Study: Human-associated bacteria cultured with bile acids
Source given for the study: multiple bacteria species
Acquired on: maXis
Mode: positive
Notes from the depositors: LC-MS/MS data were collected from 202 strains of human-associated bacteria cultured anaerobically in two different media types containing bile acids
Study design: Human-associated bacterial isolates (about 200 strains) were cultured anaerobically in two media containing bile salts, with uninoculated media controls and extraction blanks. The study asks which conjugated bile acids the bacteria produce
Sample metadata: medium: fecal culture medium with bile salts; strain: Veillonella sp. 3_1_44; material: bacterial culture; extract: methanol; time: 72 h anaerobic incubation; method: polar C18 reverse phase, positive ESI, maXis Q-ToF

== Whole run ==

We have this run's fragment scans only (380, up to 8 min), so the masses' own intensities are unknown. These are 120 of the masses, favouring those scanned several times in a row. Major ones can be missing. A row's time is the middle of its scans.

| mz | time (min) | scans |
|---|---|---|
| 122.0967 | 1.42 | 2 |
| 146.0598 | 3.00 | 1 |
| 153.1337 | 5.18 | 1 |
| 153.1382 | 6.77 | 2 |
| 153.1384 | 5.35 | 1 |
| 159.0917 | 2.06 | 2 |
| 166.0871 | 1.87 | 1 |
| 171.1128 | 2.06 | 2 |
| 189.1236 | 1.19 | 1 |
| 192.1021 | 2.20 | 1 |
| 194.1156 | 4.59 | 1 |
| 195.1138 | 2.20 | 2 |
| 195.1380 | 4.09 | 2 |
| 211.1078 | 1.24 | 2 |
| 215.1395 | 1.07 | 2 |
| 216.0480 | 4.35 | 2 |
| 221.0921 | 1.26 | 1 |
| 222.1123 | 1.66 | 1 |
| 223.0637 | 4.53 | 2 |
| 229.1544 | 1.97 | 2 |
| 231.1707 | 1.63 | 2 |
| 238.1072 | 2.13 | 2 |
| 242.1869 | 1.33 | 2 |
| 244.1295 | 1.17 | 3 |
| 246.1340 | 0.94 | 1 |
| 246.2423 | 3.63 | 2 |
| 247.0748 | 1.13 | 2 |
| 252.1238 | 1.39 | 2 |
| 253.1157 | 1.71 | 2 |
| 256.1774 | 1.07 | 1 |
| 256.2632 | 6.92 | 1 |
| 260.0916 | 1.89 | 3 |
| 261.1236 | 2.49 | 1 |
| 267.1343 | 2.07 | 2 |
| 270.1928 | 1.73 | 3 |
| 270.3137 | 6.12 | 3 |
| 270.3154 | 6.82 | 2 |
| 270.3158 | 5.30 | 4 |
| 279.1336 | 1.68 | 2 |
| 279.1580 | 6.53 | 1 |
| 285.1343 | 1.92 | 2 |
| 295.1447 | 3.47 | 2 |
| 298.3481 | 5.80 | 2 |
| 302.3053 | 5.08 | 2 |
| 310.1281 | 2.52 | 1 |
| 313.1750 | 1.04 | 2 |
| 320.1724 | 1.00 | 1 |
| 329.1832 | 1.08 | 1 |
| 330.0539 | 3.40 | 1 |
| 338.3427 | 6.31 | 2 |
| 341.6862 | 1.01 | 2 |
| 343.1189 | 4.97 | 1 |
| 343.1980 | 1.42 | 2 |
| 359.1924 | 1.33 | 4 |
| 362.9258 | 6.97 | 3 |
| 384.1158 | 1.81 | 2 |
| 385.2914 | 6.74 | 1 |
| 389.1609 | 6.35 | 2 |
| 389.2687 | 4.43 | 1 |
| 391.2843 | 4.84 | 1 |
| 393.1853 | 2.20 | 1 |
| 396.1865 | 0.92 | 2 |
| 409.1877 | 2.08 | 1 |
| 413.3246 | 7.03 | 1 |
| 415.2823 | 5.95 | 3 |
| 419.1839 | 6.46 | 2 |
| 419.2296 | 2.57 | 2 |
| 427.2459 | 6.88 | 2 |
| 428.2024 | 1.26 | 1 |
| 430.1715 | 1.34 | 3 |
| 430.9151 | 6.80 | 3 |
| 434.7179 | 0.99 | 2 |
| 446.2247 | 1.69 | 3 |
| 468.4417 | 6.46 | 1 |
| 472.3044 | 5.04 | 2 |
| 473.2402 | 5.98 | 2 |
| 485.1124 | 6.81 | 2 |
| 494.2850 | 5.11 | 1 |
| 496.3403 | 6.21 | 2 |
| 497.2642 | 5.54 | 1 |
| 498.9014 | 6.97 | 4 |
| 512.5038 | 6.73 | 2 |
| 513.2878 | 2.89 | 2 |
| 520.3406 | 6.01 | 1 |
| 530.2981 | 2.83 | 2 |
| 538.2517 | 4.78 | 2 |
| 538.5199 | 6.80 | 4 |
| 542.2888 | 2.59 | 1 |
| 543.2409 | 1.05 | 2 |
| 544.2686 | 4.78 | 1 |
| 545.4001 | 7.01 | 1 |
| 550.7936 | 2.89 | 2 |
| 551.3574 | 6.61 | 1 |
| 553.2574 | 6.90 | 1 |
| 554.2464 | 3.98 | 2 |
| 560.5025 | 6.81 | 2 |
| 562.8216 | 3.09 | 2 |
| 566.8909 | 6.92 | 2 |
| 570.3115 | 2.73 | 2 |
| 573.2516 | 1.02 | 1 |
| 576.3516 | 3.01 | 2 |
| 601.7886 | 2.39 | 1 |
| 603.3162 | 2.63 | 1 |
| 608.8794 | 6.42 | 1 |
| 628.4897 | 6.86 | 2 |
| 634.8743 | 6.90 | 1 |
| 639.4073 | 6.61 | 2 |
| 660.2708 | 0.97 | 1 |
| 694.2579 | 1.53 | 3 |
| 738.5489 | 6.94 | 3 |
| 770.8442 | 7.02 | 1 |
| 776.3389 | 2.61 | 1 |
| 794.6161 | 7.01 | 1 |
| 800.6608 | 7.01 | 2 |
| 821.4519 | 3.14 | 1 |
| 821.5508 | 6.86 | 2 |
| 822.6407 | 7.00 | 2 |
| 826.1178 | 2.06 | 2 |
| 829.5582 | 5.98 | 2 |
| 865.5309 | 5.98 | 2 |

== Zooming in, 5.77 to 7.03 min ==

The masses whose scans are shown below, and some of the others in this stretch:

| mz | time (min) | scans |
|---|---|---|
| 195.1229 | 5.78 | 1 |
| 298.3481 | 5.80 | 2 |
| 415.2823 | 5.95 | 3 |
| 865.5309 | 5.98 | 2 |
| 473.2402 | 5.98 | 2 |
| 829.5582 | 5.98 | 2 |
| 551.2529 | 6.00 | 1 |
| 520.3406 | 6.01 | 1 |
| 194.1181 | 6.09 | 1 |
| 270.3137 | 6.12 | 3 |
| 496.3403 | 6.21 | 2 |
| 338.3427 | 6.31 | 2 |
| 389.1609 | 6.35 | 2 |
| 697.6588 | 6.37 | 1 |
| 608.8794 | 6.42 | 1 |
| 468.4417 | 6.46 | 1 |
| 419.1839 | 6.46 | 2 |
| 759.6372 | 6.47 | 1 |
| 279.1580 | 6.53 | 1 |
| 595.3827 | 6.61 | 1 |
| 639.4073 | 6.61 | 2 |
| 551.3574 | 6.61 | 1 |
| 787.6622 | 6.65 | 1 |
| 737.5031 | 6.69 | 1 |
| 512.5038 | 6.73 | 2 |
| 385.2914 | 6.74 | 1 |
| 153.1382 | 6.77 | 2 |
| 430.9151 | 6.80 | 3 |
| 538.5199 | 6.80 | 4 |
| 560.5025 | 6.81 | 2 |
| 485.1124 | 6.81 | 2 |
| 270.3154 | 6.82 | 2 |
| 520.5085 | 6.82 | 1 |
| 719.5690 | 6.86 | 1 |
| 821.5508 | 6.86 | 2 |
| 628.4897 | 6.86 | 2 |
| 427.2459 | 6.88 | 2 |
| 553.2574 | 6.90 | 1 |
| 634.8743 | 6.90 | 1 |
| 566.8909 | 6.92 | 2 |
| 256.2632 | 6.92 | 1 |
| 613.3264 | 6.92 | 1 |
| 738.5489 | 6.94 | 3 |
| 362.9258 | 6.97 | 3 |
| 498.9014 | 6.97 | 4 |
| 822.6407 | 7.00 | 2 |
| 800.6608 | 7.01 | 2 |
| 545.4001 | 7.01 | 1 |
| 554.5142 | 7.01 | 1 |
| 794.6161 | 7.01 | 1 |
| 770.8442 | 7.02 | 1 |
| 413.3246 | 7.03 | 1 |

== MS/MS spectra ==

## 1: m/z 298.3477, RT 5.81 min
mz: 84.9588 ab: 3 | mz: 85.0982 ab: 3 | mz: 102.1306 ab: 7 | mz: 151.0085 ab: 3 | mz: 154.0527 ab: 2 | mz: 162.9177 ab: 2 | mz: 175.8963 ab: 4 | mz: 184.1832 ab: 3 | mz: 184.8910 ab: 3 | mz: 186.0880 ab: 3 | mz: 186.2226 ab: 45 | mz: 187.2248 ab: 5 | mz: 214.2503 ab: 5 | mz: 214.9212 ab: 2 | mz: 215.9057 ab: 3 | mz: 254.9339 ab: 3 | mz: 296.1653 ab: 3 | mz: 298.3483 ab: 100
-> Ion formula probably C20H44N+. Confidence 0.90.
Peak assignments:
186.2226: C12H28N+ loss of C8H16
298.3483: C20H44N+ (precursor)

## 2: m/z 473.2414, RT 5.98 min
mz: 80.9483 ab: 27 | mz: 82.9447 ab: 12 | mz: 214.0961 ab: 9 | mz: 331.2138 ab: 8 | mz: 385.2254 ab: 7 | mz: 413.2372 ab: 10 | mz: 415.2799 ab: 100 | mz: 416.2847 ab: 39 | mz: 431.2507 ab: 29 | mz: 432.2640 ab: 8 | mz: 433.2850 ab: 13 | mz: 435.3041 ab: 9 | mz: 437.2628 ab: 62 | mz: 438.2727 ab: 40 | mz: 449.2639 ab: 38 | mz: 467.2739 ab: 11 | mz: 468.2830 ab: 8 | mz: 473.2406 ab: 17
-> Losses from the precursor: HCl to 437.2628.

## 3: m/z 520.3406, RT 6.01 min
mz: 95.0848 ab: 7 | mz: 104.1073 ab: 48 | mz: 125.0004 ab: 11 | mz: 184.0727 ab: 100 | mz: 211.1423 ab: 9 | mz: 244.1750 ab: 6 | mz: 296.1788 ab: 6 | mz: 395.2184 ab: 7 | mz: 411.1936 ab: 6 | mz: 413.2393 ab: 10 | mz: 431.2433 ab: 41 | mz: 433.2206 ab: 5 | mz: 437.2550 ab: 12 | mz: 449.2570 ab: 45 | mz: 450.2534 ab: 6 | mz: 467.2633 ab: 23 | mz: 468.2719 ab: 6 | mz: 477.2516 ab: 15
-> Level 3: LPC 18:2 | C26H50NO7P | [M+H]+.
Peak assignments:
95.0848: C7H11+
104.1073: C5H14NO+
125.0004: C2H6O4P+
184.0727: C5H15NO4P+
395.2184: C18H36O7P+ loss of C8H15N
431.2433: C21H38NO6P+•

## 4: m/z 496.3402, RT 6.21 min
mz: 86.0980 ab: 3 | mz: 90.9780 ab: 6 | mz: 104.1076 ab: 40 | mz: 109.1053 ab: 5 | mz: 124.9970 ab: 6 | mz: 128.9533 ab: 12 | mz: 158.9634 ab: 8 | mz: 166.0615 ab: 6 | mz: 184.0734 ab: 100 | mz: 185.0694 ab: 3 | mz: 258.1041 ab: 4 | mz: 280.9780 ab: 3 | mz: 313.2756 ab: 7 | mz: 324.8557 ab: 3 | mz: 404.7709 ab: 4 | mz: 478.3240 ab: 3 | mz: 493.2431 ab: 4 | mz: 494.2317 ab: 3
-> Lipid: LPC 16:0 (C24H50NO7P, [M+H]+).
Peak assignments:
104.1076: C5H14NO+
184.0734: C5H15NO4P+

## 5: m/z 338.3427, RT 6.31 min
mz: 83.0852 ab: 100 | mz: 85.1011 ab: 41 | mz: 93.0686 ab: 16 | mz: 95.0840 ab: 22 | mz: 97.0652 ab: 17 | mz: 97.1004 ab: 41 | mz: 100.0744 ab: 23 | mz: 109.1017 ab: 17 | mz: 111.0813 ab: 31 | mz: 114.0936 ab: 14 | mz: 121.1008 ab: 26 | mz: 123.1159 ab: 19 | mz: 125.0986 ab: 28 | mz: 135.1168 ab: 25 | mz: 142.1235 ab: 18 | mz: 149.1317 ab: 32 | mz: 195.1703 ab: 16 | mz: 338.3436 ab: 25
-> Composition C22H44NO+; not identified further. Confidence 0.99.
Peak assignments:
83.0852: C6H11+
85.1011: C6H13+
97.0652: C6H9O+
97.1004: C7H13+
109.1017: C8H13+
111.0813: C7H11O+
121.1008: C9H13+
123.1159: C9H15+
135.1168: C10H15+
142.1235: C8H16NO+ loss of C14H28
149.1317: C11H17+
338.3436: C22H44NO+ (precursor)

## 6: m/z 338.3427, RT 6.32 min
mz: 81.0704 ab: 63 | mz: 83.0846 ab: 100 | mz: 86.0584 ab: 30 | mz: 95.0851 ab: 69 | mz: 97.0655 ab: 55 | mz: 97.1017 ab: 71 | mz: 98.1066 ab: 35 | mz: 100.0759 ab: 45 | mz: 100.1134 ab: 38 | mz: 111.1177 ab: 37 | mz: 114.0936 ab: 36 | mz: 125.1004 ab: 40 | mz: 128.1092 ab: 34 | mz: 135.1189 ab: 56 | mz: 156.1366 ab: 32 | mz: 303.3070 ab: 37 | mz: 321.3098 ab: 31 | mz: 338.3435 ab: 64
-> Composition C22H44NO+; not identified further. This scan alone may not settle the call.

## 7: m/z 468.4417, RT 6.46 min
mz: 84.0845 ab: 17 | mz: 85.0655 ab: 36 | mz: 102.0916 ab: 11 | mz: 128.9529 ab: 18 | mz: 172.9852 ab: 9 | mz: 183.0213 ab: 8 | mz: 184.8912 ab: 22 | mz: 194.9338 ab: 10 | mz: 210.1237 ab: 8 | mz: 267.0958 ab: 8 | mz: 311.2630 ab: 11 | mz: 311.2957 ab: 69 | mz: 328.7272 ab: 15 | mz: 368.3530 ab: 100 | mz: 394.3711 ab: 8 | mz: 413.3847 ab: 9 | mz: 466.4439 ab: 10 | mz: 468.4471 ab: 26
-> Composition C29H58NO3+; not identified further. Confidence 0.92.
Peak assignments:
85.0655: C5H9O+
102.0916: C5H12NO+
311.2957: C20H39O2+ loss of C9H19NO
368.3530: C23H46NO2+ loss of C6H12O

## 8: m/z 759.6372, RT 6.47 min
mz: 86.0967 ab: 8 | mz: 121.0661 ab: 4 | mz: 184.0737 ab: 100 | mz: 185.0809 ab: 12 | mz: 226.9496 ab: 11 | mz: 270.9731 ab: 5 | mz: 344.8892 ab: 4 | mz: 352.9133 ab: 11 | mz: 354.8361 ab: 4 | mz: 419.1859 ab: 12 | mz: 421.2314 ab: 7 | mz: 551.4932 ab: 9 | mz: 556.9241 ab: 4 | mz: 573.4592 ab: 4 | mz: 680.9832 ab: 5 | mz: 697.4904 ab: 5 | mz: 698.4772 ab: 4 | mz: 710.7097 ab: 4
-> Fragments are those of a sphingomyelin. Mass fits SM 38:1;O2, C43H87N2O6P, as [M+H]+. Only the total of carbons and double bonds is known.
Peak assignments:
86.0967: C5H12N+
184.0737: C5H15NO4P+

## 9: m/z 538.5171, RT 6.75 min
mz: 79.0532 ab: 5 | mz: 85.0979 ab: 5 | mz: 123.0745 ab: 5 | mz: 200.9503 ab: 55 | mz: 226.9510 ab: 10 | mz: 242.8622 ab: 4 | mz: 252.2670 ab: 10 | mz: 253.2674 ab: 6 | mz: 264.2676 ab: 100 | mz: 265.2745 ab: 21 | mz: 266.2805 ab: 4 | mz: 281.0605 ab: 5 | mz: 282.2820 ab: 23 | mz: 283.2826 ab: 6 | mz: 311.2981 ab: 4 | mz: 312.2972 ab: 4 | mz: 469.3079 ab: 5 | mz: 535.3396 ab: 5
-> Composition C34H68NO3+; not identified further. This scan alone may not settle the call.

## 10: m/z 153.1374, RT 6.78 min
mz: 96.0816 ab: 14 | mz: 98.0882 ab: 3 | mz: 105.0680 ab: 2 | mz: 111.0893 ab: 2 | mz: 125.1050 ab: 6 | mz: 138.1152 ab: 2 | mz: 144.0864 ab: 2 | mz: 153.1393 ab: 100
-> Composition C9H17N2+; not identified further. Confidence 0.92.
Peak assignments:
96.0816: C6H10N+ loss of C3H7N
153.1393: C9H17N2+ (precursor)

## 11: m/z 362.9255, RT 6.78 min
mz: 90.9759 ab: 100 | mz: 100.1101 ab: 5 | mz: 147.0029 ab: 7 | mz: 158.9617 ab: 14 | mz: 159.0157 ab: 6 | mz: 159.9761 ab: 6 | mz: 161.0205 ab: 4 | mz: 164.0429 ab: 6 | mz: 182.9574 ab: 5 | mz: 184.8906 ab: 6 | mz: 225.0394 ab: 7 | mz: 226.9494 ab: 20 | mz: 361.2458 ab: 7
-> Likely salt cluster ion. Confidence 0.80.

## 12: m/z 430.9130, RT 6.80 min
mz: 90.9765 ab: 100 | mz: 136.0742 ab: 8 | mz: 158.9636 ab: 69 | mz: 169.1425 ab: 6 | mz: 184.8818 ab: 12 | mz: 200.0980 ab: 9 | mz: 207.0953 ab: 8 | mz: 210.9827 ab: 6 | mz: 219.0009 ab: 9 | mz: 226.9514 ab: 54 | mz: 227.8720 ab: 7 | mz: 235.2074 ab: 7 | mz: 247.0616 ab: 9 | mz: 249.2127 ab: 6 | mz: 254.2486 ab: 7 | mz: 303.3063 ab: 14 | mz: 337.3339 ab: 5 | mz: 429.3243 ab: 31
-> Likely salt cluster ion. Confidence 0.80.

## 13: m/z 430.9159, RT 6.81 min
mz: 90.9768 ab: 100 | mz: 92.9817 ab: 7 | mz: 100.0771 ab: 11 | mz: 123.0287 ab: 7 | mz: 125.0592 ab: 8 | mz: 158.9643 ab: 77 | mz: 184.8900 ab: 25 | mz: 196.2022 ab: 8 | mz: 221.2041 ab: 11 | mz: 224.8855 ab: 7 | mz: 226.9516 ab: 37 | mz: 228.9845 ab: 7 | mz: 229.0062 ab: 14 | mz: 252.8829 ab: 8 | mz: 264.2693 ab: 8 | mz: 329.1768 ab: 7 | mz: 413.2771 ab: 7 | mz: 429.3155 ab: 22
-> Likely salt cluster ion. This scan alone may not settle the call. Confidence 0.74.

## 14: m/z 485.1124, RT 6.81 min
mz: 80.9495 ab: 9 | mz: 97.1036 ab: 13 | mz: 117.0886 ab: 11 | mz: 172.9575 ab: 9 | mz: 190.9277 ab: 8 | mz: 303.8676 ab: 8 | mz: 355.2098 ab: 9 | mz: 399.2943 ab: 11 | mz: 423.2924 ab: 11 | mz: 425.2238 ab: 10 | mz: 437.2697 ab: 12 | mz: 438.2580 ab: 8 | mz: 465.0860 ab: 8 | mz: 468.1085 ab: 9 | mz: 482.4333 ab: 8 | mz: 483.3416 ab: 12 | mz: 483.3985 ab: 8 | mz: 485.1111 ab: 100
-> Ion formula probably C23H21F3N2NaO3S+. Another ion of the same compound would help confirm this.

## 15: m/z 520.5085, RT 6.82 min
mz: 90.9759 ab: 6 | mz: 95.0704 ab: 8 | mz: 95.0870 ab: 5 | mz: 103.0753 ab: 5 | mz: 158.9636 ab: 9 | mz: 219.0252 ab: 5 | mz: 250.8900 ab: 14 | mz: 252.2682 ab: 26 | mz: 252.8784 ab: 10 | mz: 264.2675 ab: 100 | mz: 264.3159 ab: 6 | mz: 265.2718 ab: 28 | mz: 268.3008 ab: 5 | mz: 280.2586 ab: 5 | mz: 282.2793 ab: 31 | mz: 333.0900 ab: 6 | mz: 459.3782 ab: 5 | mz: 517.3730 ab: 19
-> [M+H-H2O]+ of Cer 18:1;O2/16:0, C34H67NO3 (rule-based lipid annotation).
Peak assignments:
103.0753: C5H11O2+
252.2682: C17H34N+
264.2675: C18H34N+
268.3008: C18H38N+
282.2793: C18H36NO+

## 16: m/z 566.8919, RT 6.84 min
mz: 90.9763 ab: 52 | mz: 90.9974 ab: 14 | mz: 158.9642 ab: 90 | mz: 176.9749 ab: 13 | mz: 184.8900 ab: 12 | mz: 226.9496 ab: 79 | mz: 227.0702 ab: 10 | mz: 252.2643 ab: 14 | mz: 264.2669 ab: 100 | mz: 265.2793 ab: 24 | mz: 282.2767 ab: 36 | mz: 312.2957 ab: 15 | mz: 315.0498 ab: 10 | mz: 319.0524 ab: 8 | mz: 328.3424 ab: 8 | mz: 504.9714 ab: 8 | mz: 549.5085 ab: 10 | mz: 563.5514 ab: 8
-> Likely salt cluster ion. This scan alone may not settle the call. Confidence 0.77.

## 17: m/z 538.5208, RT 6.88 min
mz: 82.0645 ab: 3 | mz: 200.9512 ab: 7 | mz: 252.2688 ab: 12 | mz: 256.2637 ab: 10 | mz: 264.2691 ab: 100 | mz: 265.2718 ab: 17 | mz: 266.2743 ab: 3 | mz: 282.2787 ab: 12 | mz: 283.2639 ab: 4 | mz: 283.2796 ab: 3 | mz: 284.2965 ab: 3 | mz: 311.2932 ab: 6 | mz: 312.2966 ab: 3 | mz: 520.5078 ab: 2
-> Appears at about the same time as scan 15, and the two masses fit one molecule, C34H67NO3, as [M+H-H2O]+ there and [M+H]+ here. Fragments are those of a ceramide. Mass fits Cer 18:1;O2/16:0, C34H67NO3, as [M+H]+. Double-bond positions are not determined.
Peak assignments:
252.2688: C17H34N+
256.2637: C16H34NO+
264.2691: C18H34N+
282.2787: C18H36NO+
311.2932: C20H39O2+

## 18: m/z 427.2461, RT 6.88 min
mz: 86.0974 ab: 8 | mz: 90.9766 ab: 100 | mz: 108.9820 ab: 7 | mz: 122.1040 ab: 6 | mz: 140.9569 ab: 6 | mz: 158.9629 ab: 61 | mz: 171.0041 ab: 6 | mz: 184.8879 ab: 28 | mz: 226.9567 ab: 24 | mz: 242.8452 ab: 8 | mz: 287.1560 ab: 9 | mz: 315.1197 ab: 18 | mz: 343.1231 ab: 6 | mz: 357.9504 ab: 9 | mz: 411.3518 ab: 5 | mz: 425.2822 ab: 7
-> Ion formula probably C24H36NaO5+. This scan alone may not settle the call. Much of the strong signal is not assigned to this ion.

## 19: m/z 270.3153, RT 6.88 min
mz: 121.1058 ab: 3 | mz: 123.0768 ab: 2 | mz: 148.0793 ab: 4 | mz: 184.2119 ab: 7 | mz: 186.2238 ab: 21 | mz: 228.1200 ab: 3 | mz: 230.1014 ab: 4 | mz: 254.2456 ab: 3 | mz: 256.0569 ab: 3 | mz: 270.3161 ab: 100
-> Ion formula probably C18H40N+.

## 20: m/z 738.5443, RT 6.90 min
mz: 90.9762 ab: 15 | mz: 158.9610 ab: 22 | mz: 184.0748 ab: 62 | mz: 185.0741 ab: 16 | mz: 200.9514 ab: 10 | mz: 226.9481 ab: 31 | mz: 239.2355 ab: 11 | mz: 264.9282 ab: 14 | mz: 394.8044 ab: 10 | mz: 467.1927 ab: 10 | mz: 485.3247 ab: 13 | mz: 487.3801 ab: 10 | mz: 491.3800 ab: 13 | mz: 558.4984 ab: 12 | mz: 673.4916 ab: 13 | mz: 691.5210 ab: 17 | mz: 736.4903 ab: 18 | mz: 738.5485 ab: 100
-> ether phosphatidylcholine; PC O-34:5; C42H76NO7P; [M+H]+.
Peak assignments:
184.0748: C12H10NO+
239.2355: C16H31O+
485.3247: C26H48NO5P+•
487.3801: C31H51O4+
558.4984: C33H69NO3P+ loss of C9H8O4
738.5485: C42H77NO7P+ (precursor)

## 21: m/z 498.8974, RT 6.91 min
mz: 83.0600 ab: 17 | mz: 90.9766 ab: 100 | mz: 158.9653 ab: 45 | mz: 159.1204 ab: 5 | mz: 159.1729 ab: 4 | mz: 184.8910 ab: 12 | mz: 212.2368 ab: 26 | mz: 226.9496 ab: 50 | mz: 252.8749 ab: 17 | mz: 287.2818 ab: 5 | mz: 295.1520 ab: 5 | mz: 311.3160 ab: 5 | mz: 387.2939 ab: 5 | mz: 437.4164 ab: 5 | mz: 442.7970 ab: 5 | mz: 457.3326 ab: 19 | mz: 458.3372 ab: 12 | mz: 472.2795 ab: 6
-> Likely salt cluster ion. This scan alone may not settle the call. Confidence 0.73.

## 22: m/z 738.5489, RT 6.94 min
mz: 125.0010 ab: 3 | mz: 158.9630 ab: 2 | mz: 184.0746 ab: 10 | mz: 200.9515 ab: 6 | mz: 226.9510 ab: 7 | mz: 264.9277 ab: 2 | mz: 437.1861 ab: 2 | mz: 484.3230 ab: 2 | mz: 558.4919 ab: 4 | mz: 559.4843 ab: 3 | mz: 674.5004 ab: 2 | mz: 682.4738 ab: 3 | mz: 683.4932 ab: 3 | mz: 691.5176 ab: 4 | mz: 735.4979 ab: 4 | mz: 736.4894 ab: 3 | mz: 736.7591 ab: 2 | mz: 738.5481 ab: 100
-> Unassigned.

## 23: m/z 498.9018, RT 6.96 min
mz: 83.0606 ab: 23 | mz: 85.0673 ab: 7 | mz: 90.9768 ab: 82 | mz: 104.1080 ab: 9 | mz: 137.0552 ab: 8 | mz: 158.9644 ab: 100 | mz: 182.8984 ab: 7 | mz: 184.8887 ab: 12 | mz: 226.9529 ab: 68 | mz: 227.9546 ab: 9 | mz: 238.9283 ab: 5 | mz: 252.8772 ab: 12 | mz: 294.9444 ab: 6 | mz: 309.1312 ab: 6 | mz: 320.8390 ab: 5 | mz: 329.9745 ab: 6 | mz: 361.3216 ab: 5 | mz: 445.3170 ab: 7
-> Likely salt cluster ion. Confidence 0.80.

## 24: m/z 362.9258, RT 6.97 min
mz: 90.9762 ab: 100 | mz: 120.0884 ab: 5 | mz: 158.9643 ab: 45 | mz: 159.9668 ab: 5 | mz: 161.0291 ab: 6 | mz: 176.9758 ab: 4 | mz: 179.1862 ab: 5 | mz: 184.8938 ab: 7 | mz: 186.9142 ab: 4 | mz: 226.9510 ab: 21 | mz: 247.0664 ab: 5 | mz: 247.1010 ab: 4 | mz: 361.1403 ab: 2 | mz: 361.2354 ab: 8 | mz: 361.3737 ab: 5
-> Likely salt cluster ion. Confidence 0.80.

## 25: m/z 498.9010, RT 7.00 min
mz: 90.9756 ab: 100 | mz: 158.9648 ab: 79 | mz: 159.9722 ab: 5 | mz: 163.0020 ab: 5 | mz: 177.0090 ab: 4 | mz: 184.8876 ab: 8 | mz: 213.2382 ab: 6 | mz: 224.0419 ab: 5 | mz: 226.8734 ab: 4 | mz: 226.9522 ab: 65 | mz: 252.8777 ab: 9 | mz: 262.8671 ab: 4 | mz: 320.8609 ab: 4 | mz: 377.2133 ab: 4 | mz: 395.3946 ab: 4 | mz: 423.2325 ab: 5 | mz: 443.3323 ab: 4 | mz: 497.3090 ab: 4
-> Likely salt cluster ion. Confidence 0.80.

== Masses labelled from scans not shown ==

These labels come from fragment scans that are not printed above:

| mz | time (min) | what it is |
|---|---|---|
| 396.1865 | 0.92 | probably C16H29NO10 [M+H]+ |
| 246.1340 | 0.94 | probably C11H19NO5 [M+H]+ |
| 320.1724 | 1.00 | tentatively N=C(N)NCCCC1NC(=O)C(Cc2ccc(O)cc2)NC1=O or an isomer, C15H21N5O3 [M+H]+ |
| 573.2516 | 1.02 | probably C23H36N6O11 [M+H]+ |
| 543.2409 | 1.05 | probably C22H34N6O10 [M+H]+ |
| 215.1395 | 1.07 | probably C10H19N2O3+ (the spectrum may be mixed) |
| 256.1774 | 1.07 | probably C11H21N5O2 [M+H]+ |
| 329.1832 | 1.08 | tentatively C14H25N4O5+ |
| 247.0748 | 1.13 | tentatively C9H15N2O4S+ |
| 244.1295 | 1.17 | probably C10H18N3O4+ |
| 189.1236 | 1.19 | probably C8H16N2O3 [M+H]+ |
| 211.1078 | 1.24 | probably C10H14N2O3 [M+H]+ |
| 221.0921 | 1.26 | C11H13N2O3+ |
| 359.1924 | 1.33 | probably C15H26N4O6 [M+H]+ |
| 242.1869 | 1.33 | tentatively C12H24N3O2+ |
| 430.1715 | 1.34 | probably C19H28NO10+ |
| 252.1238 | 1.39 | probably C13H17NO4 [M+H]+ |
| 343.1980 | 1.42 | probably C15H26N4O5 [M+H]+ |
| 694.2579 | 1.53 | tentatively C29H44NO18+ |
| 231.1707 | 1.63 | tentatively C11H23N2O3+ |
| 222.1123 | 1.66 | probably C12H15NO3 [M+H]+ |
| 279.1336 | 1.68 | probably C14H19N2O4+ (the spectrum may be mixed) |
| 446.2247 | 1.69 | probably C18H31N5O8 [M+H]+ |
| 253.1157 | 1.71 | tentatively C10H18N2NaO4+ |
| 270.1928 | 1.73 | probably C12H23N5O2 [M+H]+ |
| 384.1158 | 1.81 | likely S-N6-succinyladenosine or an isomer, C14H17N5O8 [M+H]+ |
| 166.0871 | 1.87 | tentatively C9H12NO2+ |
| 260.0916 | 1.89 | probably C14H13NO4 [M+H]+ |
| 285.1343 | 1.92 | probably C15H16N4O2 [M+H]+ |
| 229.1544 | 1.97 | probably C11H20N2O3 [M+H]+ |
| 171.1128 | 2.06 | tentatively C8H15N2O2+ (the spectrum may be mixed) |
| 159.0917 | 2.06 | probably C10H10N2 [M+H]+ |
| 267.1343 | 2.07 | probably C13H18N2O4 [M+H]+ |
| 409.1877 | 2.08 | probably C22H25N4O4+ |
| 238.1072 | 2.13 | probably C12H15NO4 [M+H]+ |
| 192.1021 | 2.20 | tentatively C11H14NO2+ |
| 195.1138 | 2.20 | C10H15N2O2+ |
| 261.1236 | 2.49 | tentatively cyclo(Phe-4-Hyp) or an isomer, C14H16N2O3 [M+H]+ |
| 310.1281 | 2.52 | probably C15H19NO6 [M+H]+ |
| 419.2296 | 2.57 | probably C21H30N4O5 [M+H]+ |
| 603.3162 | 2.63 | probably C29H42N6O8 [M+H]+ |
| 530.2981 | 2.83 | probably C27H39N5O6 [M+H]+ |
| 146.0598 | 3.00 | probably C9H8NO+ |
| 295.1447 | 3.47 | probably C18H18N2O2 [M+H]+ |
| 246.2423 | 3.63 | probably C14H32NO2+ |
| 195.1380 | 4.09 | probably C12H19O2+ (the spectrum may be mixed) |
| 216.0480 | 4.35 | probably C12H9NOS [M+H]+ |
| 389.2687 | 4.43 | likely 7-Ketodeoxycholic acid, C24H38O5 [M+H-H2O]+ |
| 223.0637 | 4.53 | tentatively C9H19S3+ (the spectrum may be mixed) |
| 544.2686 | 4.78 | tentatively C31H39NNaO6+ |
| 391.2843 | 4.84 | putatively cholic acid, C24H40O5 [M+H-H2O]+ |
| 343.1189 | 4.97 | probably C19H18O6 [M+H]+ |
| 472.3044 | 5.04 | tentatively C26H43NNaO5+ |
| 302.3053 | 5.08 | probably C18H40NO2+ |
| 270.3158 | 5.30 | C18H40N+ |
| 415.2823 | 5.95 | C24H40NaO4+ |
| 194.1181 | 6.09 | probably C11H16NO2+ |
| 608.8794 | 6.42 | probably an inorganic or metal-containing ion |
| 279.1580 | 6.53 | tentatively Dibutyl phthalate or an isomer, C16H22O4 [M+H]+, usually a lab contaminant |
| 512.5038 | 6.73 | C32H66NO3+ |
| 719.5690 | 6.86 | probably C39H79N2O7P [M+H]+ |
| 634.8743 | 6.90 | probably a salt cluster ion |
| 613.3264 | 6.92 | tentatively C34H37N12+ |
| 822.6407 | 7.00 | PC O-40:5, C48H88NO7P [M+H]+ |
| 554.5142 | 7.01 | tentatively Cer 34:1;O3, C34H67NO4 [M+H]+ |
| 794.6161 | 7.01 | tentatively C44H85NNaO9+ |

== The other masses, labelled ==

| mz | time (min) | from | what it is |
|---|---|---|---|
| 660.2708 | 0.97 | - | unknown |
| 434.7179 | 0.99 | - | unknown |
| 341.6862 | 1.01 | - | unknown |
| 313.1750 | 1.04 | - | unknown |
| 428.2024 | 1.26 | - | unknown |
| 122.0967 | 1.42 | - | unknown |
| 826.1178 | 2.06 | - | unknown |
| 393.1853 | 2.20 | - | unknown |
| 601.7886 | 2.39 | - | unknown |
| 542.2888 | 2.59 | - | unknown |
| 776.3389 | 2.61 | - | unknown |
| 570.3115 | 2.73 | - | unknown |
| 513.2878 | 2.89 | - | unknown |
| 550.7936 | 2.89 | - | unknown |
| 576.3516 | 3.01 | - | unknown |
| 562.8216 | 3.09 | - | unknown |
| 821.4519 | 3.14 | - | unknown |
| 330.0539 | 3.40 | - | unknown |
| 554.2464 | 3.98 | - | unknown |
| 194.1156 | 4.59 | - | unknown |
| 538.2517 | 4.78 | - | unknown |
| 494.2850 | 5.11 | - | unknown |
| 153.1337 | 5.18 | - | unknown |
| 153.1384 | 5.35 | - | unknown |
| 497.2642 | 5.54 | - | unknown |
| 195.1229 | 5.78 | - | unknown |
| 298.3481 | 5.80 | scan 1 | tentatively C20H44N+ |
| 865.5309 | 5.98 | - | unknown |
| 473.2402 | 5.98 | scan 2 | unknown |
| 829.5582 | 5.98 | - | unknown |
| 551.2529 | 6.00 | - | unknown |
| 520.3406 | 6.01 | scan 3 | LPC 18:2, C26H50NO7P [M+H]+ |
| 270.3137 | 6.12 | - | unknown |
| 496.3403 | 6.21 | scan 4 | LPC 16:0, C24H50NO7P [M+H]+ |
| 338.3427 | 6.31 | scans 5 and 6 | C22H44NO+ |
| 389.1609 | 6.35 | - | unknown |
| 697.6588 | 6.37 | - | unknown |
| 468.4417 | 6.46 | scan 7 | C29H58NO3+ |
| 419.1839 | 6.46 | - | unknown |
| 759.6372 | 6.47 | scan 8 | SM 38:1;O2, C43H87N2O6P [M+H]+ |
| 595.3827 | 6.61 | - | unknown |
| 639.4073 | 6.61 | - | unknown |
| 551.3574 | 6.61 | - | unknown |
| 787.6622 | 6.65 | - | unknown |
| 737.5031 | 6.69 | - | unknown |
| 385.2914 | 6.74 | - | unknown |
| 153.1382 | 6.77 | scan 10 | C9H17N2+ |
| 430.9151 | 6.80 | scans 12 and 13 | probably a salt cluster ion |
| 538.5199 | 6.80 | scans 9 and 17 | Cer 18:1;O2/16:0, C34H67NO3 [M+H]+ |
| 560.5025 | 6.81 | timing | probably [M+Na]+ of the molecule that gives 538.5199 (Cer 18:1;O2/16:0) |
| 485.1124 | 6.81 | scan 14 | tentatively C23H21F3N2NaO3S+ |
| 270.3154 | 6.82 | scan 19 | tentatively C18H40N+ |
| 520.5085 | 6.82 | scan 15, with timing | probably [M+H-H2O]+ of the molecule that gives 538.5199 (Cer 18:1;O2/16:0) |
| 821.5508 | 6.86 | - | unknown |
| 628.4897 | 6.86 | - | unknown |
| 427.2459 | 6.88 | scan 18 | tentatively C24H36NaO5+ (the spectrum may be mixed) |
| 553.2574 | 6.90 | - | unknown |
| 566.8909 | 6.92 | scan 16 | probably a salt cluster ion |
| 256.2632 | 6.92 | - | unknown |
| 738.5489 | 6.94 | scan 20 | PC O-34:5, C42H76NO7P [M+H]+ |
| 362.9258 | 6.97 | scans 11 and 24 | probably a salt cluster ion |
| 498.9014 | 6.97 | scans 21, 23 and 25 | probably a salt cluster ion |
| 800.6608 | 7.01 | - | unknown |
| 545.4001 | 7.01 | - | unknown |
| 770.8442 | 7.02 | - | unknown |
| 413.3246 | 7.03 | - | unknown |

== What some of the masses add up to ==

- At 6.80 min, 3 masses probably come from one molecule, Cer 18:1;O2/16:0 (C34H67NO3): 538.5199 [M+H]+, 560.5025 [M+Na]+ and 520.5085 [M+H-H2O]+.